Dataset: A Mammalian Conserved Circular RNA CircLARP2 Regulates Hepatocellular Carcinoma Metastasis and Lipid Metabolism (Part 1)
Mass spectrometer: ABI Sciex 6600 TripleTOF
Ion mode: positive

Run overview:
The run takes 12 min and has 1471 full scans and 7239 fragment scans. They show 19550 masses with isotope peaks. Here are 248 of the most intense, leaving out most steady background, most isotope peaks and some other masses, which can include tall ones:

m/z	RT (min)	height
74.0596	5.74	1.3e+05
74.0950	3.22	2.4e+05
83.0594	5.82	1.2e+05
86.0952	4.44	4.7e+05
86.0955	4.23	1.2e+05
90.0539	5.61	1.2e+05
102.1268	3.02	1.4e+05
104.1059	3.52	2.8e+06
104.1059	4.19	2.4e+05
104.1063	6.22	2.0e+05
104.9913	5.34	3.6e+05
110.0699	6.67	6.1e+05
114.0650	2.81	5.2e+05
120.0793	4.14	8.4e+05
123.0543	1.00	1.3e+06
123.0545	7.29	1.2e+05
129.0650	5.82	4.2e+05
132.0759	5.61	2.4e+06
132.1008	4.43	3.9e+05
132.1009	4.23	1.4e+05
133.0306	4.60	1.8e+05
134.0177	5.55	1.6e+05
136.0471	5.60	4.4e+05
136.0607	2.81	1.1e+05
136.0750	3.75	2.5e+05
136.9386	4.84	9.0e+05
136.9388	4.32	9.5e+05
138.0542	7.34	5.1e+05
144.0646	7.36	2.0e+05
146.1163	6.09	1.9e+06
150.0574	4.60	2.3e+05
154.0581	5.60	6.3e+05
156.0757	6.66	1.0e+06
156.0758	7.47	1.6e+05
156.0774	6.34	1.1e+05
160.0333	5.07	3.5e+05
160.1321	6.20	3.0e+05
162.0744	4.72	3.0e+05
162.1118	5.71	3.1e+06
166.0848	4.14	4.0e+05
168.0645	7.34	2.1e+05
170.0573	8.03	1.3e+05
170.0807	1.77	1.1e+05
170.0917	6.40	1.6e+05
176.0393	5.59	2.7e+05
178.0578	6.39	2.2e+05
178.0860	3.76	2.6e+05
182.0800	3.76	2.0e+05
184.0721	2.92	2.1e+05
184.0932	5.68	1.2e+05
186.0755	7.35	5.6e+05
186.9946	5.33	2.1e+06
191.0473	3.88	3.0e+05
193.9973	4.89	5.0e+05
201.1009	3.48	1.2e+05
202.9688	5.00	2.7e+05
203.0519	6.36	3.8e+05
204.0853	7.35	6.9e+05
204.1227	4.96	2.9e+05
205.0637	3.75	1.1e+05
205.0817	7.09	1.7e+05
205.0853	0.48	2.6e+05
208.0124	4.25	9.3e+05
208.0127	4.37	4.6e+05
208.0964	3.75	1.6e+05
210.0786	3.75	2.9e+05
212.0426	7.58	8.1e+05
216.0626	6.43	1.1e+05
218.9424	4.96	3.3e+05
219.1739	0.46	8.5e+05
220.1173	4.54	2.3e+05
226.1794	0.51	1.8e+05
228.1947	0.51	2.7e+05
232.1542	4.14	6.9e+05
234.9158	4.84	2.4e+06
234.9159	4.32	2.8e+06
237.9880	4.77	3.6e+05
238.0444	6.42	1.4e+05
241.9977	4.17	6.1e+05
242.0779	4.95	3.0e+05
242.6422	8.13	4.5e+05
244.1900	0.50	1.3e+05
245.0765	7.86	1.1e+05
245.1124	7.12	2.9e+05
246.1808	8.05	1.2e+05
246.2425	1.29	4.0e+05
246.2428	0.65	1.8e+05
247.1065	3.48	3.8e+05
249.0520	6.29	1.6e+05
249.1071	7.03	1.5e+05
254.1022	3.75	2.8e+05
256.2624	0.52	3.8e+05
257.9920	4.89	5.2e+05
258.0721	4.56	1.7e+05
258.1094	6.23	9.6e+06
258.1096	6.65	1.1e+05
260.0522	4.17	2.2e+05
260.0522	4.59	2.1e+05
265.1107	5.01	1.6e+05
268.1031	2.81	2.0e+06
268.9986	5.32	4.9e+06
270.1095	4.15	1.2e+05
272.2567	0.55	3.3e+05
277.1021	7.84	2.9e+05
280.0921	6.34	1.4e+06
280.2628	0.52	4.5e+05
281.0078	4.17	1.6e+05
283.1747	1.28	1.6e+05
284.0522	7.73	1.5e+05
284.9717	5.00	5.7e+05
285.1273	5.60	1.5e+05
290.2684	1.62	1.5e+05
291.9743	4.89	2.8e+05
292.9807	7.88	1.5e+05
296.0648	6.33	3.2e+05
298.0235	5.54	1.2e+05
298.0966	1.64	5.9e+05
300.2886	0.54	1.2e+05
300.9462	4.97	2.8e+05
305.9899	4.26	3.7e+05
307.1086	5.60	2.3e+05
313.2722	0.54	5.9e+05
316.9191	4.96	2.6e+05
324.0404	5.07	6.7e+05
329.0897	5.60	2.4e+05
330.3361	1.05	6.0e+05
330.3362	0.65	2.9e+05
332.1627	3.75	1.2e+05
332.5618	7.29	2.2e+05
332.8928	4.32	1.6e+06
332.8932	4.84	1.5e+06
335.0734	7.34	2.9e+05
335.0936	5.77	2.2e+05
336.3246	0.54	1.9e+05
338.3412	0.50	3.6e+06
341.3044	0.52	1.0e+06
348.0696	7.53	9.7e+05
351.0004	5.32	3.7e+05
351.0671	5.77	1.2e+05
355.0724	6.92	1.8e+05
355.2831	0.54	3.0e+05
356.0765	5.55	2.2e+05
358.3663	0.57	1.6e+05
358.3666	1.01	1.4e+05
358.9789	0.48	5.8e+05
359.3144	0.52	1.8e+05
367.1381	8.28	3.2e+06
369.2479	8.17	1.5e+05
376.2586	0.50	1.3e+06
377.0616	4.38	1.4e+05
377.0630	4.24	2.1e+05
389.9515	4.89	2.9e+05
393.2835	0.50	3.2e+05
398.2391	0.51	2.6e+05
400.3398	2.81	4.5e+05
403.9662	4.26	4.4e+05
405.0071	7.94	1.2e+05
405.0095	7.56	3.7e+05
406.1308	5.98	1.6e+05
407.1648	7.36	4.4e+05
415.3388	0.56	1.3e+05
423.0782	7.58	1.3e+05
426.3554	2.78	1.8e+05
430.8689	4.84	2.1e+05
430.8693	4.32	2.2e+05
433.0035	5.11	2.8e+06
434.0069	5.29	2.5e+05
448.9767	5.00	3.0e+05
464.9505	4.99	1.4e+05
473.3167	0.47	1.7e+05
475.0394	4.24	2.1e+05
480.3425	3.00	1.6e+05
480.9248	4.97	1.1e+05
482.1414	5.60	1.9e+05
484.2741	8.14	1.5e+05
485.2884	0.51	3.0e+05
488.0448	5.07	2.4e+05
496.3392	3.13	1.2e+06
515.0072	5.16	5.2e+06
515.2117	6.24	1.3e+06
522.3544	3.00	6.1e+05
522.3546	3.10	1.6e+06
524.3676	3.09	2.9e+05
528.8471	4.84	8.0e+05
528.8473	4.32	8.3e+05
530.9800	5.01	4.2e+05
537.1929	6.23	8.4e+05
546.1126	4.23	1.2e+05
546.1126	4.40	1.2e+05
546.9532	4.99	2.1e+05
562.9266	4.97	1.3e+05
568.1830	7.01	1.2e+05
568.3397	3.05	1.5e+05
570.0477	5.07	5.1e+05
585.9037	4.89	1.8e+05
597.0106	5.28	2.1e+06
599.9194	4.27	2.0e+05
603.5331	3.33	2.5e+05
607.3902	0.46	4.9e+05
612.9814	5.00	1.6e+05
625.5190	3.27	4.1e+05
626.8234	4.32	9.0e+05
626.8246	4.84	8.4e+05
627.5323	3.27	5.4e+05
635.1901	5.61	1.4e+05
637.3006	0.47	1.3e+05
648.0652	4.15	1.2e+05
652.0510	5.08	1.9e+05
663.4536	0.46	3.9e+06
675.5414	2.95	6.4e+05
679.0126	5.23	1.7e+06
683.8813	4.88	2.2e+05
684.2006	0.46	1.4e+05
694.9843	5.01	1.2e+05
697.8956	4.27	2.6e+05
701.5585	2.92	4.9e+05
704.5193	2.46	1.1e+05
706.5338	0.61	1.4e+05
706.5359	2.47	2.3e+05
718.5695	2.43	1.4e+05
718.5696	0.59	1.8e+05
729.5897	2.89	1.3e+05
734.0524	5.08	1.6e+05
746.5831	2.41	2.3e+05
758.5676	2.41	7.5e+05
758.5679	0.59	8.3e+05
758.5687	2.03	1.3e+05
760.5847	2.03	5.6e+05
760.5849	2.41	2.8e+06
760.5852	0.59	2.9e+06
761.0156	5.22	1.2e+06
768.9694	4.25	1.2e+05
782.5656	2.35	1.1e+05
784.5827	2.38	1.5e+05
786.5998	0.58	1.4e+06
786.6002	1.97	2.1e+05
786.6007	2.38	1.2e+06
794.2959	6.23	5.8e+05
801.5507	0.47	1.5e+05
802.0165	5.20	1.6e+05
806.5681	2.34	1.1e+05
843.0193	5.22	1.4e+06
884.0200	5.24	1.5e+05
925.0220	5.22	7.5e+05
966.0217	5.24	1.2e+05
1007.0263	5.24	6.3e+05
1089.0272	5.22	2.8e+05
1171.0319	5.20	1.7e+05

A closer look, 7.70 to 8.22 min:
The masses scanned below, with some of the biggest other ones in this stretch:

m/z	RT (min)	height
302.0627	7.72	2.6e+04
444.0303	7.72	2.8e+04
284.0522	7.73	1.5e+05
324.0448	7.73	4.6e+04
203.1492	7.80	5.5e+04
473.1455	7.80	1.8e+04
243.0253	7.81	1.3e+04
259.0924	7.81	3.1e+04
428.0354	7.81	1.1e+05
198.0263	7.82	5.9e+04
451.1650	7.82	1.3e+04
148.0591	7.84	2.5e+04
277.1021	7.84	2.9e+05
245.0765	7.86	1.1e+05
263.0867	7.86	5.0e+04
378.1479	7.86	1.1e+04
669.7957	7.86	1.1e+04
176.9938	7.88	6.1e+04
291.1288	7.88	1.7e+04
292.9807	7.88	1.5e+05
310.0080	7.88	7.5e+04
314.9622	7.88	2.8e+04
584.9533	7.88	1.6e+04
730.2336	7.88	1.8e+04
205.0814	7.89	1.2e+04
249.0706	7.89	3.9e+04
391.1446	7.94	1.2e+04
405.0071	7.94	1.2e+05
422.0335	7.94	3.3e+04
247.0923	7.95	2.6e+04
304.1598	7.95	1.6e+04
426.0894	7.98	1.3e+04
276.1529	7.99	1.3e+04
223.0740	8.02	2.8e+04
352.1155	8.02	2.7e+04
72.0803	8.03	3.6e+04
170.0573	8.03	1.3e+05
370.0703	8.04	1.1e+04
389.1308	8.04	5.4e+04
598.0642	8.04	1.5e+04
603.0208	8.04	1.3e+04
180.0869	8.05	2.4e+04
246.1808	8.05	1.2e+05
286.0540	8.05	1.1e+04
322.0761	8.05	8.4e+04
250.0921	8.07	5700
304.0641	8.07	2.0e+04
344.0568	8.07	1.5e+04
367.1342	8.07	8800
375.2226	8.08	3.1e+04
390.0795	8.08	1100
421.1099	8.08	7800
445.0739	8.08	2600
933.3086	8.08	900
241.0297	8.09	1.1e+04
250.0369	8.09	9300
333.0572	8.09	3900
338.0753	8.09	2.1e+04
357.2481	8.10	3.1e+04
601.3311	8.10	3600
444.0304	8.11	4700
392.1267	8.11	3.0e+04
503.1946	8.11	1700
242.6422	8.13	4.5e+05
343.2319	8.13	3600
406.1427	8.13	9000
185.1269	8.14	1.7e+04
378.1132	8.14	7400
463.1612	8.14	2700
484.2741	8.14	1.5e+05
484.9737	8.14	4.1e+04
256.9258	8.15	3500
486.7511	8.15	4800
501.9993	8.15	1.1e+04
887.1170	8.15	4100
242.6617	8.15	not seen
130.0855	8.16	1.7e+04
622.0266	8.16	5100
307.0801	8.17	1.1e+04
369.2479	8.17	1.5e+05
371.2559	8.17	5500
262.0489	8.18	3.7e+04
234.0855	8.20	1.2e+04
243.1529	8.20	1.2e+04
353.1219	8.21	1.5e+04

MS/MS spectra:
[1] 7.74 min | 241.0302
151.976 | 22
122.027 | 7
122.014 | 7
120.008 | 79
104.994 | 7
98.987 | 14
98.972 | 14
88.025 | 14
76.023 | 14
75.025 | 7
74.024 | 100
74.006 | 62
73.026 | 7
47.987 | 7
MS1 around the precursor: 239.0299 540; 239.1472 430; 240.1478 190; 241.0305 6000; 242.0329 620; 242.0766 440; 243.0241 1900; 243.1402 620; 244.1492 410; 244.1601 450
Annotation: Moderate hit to Cystine, NC(CSSCC(N)C(=O)O)C(=O)O; C6H12N2O4S2 as [M+H]+. The formula is firmer than the structure. Class: Organic acids and derivatives > Carboxylic acids and derivatives.
Assigned peaks: 74.006 C2H4NS+ | 74.024 C2H4NO2+ | 76.023 C2H6NS+ | 122.027 C3H8NO2S+

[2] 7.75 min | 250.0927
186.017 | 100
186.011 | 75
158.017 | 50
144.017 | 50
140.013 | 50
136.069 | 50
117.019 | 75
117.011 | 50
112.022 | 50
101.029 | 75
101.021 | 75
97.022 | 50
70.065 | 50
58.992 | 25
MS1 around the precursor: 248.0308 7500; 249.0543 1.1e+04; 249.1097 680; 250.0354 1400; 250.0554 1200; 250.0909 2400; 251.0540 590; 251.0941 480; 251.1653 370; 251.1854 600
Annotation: Best ion formula, uncertain: C10H12N5O3+. This scan alone may not settle the call. Much of the strong signal is not assigned to this ion. The spectrum may be mixed.

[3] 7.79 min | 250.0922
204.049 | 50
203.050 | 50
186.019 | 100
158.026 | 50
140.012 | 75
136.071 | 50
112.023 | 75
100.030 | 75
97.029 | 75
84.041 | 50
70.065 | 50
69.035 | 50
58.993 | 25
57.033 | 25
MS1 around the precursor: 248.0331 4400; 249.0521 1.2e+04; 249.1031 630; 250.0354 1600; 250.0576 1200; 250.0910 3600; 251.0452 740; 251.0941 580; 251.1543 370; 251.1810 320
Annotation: Best ion formula, uncertain: C10H12N5O3+. This scan alone may not settle the call. Much of the strong signal is not assigned to this ion.

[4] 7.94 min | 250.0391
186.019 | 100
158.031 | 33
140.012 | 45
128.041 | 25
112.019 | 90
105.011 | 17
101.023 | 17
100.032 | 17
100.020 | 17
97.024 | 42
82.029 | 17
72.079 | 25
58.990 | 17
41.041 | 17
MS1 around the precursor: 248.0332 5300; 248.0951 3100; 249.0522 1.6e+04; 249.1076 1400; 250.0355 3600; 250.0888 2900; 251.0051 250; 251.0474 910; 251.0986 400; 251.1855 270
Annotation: Likely formula C8H11NO6S ([M+H]+, ion C8H12NO6S+). This scan alone may not settle the call. Estimated probability 0.73.
Assigned peaks: 82.029 C4H4NO+ | 100.020 C4H6NS+ | 101.023 C4H5O3+

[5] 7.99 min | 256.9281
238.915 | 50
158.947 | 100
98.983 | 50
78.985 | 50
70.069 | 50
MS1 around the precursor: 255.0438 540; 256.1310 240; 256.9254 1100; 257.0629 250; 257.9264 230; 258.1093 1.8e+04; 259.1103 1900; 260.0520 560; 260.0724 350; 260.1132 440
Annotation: Reads as inorganic or metal-containing ion. Estimated probability 0.65. The spectrum may be mixed.

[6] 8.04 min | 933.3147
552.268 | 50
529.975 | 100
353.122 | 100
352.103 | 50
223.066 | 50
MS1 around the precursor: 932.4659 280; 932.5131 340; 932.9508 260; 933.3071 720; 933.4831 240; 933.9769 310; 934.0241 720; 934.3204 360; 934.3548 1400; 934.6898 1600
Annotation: Best ion formula, uncertain: C34H58N2NaO26+. Another ion of the same compound would help confirm this. Estimated probability 0.85. The spectrum may be mixed.
Assigned peaks: 352.103 C16H18NO8+ | 552.268 C24H42NO13+

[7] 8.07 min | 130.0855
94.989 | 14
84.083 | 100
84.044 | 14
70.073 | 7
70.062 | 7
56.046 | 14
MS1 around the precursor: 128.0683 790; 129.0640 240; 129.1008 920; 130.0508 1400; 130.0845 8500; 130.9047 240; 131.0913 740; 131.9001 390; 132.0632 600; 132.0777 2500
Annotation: The ion is C6H12NO2+. This scan alone may not settle the call.

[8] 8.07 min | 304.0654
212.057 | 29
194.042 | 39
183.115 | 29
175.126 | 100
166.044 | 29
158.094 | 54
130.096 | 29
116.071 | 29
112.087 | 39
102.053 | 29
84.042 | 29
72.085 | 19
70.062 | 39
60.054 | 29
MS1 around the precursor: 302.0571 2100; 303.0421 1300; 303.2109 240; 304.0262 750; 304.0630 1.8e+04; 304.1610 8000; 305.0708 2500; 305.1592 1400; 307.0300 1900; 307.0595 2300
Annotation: The ion is C11H14NO9+. Another ion of the same compound would help confirm this. Much of the strong signal is not assigned to this ion.

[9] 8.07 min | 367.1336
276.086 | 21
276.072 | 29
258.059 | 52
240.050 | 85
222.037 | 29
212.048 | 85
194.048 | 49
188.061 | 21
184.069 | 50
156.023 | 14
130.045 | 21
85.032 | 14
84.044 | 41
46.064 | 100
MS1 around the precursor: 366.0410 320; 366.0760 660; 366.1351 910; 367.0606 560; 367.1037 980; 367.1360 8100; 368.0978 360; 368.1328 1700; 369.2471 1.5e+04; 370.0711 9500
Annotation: Mass differences fit C3H9NO2 to 276.072. Low-mass fragments fit 84.044 C4H6NO+, 46.064 C2H8N+. Commonly read as 84.044 (glutamate or glutamine fragment), though other structures fit.

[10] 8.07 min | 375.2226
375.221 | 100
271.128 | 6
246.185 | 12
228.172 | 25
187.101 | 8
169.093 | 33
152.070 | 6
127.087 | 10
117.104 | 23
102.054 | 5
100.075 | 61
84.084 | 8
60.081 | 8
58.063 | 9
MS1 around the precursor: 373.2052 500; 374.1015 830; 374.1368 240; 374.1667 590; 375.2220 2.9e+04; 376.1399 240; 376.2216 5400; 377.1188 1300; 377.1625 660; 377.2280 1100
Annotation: The ion is C16H31N4O6+. Estimated probability 0.93.
Assigned peaks: 60.081 C3H10N+ | 100.075 C5H10NO+ | 102.054 C4H8NO2+ | 127.087 C6H11N2O+ | 152.070 C8H10NO2+ | 271.128 C12H19N2O5+ | 375.221 precursor

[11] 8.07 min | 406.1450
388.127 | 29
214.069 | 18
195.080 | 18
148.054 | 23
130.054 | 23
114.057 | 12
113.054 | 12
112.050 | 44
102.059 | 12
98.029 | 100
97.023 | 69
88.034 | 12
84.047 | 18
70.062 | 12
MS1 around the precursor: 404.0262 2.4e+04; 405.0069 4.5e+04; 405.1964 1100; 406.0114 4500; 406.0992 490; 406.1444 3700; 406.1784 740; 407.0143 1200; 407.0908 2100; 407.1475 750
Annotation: The ion is C15H24N3O10+. This scan alone may not settle the call. Much of the strong signal is not assigned to this ion. The spectrum may be mixed.

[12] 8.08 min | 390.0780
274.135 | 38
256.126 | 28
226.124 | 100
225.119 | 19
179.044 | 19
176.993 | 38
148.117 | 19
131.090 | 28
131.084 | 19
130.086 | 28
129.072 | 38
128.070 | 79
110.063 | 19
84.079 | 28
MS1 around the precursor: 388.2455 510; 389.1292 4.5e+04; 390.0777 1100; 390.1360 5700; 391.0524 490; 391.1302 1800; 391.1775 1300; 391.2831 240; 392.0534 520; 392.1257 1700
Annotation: Low-mass fragments fit 84.079 C5H10N+. Commonly read as 84.079 (lysine or pipecolate immonium), though other structures fit. The spectrum may be mixed.

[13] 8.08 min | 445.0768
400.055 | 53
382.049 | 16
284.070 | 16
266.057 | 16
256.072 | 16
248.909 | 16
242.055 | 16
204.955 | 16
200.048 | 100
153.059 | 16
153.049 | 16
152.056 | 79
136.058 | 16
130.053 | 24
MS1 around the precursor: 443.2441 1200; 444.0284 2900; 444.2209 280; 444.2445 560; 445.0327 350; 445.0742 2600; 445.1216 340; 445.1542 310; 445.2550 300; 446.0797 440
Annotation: Mass differences fit CH3NO to 400.055.

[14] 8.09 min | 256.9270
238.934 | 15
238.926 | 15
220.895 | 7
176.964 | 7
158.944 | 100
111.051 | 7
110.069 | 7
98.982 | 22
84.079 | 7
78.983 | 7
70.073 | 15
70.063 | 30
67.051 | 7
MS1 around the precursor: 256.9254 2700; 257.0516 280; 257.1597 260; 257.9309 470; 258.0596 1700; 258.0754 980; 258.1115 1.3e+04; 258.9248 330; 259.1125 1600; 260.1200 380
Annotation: Reads as inorganic or metal-containing ion. Estimated probability 0.80.

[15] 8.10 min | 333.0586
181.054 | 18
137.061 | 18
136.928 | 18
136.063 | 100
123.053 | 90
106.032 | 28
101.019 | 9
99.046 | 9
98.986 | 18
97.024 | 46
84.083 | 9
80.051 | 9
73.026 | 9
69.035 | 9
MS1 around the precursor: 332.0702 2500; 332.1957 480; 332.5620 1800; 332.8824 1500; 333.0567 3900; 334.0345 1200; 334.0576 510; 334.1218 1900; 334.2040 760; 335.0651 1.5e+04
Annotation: Low-mass fragments fit 80.051 C5H6N+, 69.035 C4H5O+. The spectrum may be mixed.

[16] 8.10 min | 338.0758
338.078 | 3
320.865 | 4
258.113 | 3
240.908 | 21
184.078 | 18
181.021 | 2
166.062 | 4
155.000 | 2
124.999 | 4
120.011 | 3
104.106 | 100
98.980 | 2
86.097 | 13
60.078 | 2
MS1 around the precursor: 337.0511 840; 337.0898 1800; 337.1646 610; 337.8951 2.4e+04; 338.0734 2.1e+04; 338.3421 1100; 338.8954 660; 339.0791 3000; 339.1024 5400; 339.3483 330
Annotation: Low-mass fragments fit 104.106 C5H14NO+, 86.097 C5H12N+. Commonly read as 104.106 (choline), though other structures fit. The spectrum may be mixed.

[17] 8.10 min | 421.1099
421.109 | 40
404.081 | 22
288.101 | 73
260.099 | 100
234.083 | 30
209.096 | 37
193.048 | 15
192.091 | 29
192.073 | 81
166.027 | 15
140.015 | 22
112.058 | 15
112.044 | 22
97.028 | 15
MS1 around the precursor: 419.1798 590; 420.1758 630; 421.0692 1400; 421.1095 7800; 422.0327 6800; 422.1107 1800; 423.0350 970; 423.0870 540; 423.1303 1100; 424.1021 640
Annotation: Best ion formula, uncertain: C10H28N2NaO10P2+. Another ion of the same compound would help confirm this. Estimated probability 0.55.
Assigned peaks: 97.028 C5H5O2+ | 404.081 C10H25NNaO10P2+ (NH3 lost) | 421.109 precursor

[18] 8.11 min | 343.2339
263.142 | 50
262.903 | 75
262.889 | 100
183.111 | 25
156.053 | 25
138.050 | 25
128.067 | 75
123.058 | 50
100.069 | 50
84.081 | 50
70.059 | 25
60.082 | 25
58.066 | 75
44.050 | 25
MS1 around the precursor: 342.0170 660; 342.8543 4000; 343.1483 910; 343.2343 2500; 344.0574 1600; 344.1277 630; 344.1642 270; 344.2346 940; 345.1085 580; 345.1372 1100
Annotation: Low-mass fragments fit 84.081 C5H10N+, 60.082 C3H10N+, 58.066 C3H8N+, 44.050 C2H6N+. Commonly read as 84.081 (lysine or pipecolate immonium), though other structures fit. The spectrum may be mixed.

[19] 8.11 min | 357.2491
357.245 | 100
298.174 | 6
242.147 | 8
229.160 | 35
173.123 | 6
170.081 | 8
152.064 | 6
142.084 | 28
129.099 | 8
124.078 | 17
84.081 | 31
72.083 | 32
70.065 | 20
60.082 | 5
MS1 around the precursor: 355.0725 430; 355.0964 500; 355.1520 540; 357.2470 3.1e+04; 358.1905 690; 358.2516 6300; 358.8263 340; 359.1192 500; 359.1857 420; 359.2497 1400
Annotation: Low-mass fragments fit 84.081 C5H10N+, 70.065 C4H8N+, 60.082 C3H10N+. Commonly read as 84.081 (lysine or pipecolate immonium), 70.065 (proline immonium), though other structures fit.

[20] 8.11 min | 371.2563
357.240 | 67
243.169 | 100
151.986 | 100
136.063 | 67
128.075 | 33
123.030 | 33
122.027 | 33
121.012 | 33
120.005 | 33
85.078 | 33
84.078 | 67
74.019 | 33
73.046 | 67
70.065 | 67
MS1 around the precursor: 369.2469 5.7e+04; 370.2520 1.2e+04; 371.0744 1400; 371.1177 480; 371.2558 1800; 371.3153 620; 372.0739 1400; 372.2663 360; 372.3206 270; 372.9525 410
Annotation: Best ion formula, uncertain: C18H33N4O4+. What was isolated is the M+2 isotope of that ion. The spectrum may be mixed.

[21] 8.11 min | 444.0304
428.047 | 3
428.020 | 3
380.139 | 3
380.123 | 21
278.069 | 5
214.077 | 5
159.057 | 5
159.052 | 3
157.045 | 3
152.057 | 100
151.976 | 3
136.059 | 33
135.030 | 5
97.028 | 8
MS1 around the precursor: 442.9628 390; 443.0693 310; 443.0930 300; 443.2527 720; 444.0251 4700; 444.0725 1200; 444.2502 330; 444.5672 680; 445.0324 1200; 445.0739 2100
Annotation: The ion is C10H16N5O11P2+. Estimated probability 1.00. Likely class: Purine nucleotides.
Ranked candidates for C10H15N5O11P2 [M+H]+: Guanosine diphosphate, Nc1nc(=O)c2ncn(C3OC(COP(=O)(O)OP(=O)(O)O)C(O)C3O)c2[nH]1: 0.26 | Nc1nc2c(ncn2C2OC(COP(=O)(O)O)C(OP(=O)(O)O)C2O)c(=O)[nH]1: 0.06 | Nc1nc2c(ncn2C2OC(CO)C(OP(=O)(O)OP(=O)(O)O)C2O)c(=O)[nH]1: 0.05 | Nc1[nH]c(=O)nc2c1ncn2C1OC(COP(=O)(O)OP(=O)(O)O)C(O)C1O: 0.04 | not listed: 0.59
Assigned peaks: 97.028 C5H5O2+ | 136.059 C4H10NO4+

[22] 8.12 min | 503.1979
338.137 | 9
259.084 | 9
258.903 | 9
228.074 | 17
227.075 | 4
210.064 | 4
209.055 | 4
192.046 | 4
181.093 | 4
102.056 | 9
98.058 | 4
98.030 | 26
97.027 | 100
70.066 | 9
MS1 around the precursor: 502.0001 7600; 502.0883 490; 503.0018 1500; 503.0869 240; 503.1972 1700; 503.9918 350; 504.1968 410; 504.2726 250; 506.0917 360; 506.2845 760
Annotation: Low-mass fragments fit 102.056 C4H8NO2+, 70.066 C4H8N+. The spectrum may be mixed.

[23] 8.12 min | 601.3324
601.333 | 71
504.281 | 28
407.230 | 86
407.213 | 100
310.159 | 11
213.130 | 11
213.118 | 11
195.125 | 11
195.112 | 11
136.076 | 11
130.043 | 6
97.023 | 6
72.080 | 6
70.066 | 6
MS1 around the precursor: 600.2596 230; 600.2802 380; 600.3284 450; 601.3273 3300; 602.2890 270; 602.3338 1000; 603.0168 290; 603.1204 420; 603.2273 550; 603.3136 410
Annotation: Low-mass fragments fit 72.080 C4H10N+, 70.066 C4H8N+.

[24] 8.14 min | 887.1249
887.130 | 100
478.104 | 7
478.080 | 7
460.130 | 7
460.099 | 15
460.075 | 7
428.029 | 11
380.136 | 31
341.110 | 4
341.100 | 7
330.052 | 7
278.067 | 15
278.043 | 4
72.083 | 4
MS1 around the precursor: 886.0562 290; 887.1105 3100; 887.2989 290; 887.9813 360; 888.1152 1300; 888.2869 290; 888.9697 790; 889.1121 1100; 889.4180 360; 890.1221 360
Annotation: Best ion formula, uncertain: C24H42N8O18P3S2+. Estimated probability 0.51.

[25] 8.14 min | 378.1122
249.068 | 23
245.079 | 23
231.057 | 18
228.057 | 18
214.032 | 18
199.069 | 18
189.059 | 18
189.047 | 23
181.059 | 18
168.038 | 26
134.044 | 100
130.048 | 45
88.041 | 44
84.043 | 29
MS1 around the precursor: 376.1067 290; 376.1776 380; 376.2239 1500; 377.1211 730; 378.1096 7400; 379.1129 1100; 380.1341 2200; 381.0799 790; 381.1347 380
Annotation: Best ion formula, uncertain: C13H20N3O10+. Estimated probability 0.56.
Ranked candidates for C13H19N3O10 [M+H]+: Glu-Asp-Asp, NC(CCC(=O)O)C(=O)NC(CC(=O)O)C(=O)NC(CC(=O)O)C(=O)O: 0.22 | Asp-Glu-Asp, NC(CC(=O)O)C(=O)NC(CCC(=O)O)C(=O)NC(CC(=O)O)C(=O)O: 0.04 | NC(CCC(=O)NC(CC(=O)NC(CC(=O)O)C(=O)O)C(=O)O)C(=O)O (in silico): 0.03 | not listed: 0.71
Assigned peaks: 84.043 C4H6NO+ | 88.041 C3H6NO2+ | 134.044 C4H8NO4+ | 181.059 C8H9N2O3+

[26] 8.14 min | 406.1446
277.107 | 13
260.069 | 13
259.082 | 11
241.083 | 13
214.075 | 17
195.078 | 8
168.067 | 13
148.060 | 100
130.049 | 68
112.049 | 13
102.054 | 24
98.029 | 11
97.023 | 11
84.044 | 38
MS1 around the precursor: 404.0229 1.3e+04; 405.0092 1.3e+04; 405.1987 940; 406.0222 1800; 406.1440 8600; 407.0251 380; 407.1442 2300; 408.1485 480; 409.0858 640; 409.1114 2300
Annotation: Tentatively H-gamma-Glu-gamma-Glu-Glu-OH, NC(CCC(=O)NC(CCC(=O)NC(CCC(=O)O)C(=O)O)C(=O)O)C(=O)O (C15H23N3O10, [M+H]+). Estimated probability 0.52.
Ranked candidates for C15H23N3O10 [M+H]+: H-gamma-Glu-gamma-Glu-Glu-OH, NC(CCC(=O)NC(CCC(=O)NC(CCC(=O)O)C(=O)O)C(=O)O)C(=O)O: 0.52 | H-Glu-Glu-Glu-OH, NC(CCC(=O)O)C(=O)NC(CCC(=O)O)C(=O)NC(CCC(=O)O)C(=O)O: 0.06 | NC(CCC(=O)NC(CCC(=O)O)C(=O)NC(CCC(=O)O)C(=O)O)C(=O)O: 0.05 | NC(CCC(=O)O)C(=O)NC(CCC(=O)NC(CCC(=O)O)C(=O)O)C(=O)O: 0.03 | not listed: 0.34
Assigned peaks: 84.044 C4H6NO+ | 102.054 C4H8NO2+ | 130.049 C5H8NO3+ | 148.060 C5H10NO4+ | 241.083 C10H13N2O5+ | 259.082 C11H15O7+

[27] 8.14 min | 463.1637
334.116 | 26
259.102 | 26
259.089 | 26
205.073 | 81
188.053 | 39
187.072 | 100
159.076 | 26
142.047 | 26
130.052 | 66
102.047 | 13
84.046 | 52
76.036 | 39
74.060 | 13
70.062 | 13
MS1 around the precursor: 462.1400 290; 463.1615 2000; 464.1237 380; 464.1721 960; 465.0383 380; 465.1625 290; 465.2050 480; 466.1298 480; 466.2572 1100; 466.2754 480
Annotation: Formula candidates: C21H27N4O6S+, score 0.08. Low-mass fragments fit 84.046 C4H6NO+, 74.060 C3H8NO+. Commonly read as 84.046 (glutamate or glutamine fragment), though other structures fit.

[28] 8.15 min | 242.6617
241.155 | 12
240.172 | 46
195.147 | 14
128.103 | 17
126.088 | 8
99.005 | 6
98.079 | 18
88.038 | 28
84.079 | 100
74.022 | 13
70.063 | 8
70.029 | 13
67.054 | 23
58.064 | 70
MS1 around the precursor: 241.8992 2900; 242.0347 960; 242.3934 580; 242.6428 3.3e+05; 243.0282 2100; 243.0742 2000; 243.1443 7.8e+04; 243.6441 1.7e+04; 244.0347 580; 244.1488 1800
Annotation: Not annotated.

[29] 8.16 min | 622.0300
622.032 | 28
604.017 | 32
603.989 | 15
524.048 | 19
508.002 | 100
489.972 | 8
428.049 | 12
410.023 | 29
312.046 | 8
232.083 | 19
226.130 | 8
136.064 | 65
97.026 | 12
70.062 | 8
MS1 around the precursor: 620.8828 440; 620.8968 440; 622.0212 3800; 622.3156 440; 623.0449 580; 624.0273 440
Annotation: Level 4: C16H20ClF3NO19+.
Assigned peaks: 97.026 C3H4F3+ | 226.130 C8H20NO6+ | 604.017 C16H18ClF3NO18+ (H2O lost) | 622.032 precursor

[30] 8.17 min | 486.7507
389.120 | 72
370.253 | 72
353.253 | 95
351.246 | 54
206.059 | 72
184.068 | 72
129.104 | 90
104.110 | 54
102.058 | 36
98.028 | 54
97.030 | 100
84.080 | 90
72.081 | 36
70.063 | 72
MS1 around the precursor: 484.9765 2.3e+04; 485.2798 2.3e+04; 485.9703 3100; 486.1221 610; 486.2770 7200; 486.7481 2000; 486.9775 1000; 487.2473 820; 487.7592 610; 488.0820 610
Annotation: Low-mass fragments fit 84.080 C5H10N+, 72.081 C4H10N+. Commonly read as 84.080 (lysine or pipecolate immonium), though other structures fit. The spectrum may be mixed.

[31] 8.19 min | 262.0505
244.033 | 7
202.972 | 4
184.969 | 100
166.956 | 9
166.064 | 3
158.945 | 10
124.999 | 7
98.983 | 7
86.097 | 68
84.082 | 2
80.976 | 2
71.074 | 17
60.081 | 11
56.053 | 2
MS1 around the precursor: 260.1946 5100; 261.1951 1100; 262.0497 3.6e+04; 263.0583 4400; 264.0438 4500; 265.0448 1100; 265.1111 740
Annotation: Low-mass fragments fit 86.097 C5H12N+, 60.081 C3H10N+. Commonly read as 86.097 (leucine or isoleucine immonium), though other structures fit.

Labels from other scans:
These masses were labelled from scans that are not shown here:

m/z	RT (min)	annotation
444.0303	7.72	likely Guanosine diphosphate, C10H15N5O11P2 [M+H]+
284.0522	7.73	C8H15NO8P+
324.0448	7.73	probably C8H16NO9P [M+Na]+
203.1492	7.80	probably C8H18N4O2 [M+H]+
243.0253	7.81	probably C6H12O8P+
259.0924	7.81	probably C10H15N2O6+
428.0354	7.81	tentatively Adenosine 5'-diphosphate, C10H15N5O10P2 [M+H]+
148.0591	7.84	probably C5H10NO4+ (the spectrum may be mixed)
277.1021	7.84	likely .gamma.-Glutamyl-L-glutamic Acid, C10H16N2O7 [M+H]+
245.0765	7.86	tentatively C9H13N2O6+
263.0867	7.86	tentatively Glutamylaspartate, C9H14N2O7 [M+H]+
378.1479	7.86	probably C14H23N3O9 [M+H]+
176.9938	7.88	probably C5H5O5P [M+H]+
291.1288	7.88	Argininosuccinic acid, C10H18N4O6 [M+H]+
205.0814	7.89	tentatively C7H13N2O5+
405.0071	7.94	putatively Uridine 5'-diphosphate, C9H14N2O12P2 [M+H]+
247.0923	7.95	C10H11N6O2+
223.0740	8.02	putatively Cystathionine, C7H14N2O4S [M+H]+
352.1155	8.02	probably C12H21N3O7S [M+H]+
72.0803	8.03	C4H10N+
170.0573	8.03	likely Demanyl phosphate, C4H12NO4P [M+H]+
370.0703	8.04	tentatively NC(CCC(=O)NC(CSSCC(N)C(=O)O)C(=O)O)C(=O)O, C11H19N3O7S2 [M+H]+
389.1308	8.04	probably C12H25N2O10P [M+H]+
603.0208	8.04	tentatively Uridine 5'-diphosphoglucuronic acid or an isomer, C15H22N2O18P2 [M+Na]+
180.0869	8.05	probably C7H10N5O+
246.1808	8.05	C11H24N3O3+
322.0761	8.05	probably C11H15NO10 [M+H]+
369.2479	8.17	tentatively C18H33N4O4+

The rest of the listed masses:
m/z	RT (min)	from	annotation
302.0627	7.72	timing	probably [M+H]+ of the molecule that gives 324.0448 (C8H16NO9P)
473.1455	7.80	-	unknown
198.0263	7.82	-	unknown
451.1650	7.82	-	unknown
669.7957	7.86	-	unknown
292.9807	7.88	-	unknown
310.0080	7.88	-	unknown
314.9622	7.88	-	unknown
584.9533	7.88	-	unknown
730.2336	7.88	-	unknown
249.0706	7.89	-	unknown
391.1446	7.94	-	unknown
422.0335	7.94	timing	probably [M+NH4]+ of the molecule that gives 405.0071 (putatively Uridine 5'-diphosphate)
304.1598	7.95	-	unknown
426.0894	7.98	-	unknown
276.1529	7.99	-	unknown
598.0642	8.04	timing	probably [M+NH4]+ of the molecule that gives 603.0208 (tentatively Uridine 5'-diphosphoglucuronic acid or an isomer)
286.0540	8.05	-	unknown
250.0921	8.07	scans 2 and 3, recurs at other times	tentatively C10H12N5O3+ (the spectrum may be mixed) (perhaps background, or a peak's tail)
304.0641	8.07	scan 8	probably C11H14NO9+ (the spectrum may be mixed)
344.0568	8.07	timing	probably [M+Na]+ of the molecule that gives 322.0761 (C11H15NO10)
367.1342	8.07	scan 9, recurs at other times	unknown (perhaps background, or a peak's tail)
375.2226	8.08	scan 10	C16H31N4O6+
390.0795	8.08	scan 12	unknown
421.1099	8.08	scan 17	tentatively C10H28N2NaO10P2+
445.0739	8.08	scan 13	unknown
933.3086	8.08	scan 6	tentatively C34H58N2NaO26+ (the spectrum may be mixed)
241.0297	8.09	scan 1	tentatively Cystine or an isomer, C6H12N2O4S2 [M+H]+
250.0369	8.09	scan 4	probably C8H11NO6S [M+H]+
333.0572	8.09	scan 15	unknown
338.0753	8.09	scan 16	unknown
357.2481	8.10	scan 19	unknown
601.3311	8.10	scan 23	unknown
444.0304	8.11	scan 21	C10H16N5O11P2+
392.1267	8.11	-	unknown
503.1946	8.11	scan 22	unknown
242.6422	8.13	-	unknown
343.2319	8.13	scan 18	unknown
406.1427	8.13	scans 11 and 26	tentatively H-gamma-Glu-gamma-Glu-Glu-OH, C15H23N3O10 [M+H]+
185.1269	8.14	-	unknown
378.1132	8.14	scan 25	tentatively C13H20N3O10+
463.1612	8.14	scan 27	unknown
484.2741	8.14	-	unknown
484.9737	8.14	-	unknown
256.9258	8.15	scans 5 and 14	probably an inorganic or metal-containing ion
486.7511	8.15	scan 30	unknown
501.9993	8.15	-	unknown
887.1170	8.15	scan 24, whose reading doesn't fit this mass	unknown
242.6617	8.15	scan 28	unknown
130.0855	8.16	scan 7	probably C6H12NO2+
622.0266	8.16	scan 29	C16H20ClF3NO19+
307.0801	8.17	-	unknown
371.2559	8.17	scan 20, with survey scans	probably an isotope peak of 369.2479
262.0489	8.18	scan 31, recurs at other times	unknown (perhaps background, or a peak's tail)
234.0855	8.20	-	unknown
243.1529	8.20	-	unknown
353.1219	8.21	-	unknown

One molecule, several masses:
- At 7.73 min, 2 masses probably come from one molecule, C8H16NO9P: 324.0448 [M+Na]+ and 302.0627 [M+H]+.
- At 7.94 min, 2 masses probably come from one molecule, putatively Uridine 5'-diphosphate (C9H14N2O12P2): 405.0071 [M+H]+ and 422.0335 [M+NH4]+.
- At 8.04 min, 2 masses probably come from one molecule, tentatively Uridine 5'-diphosphoglucuronic acid or an isomer (C15H22N2O18P2): 603.0208 [M+Na]+ and 598.0642 [M+NH4]+.
- At 8.05 min, 2 masses probably come from one molecule, C11H15NO10: 322.0761 [M+H]+ and 344.0568 [M+Na]+.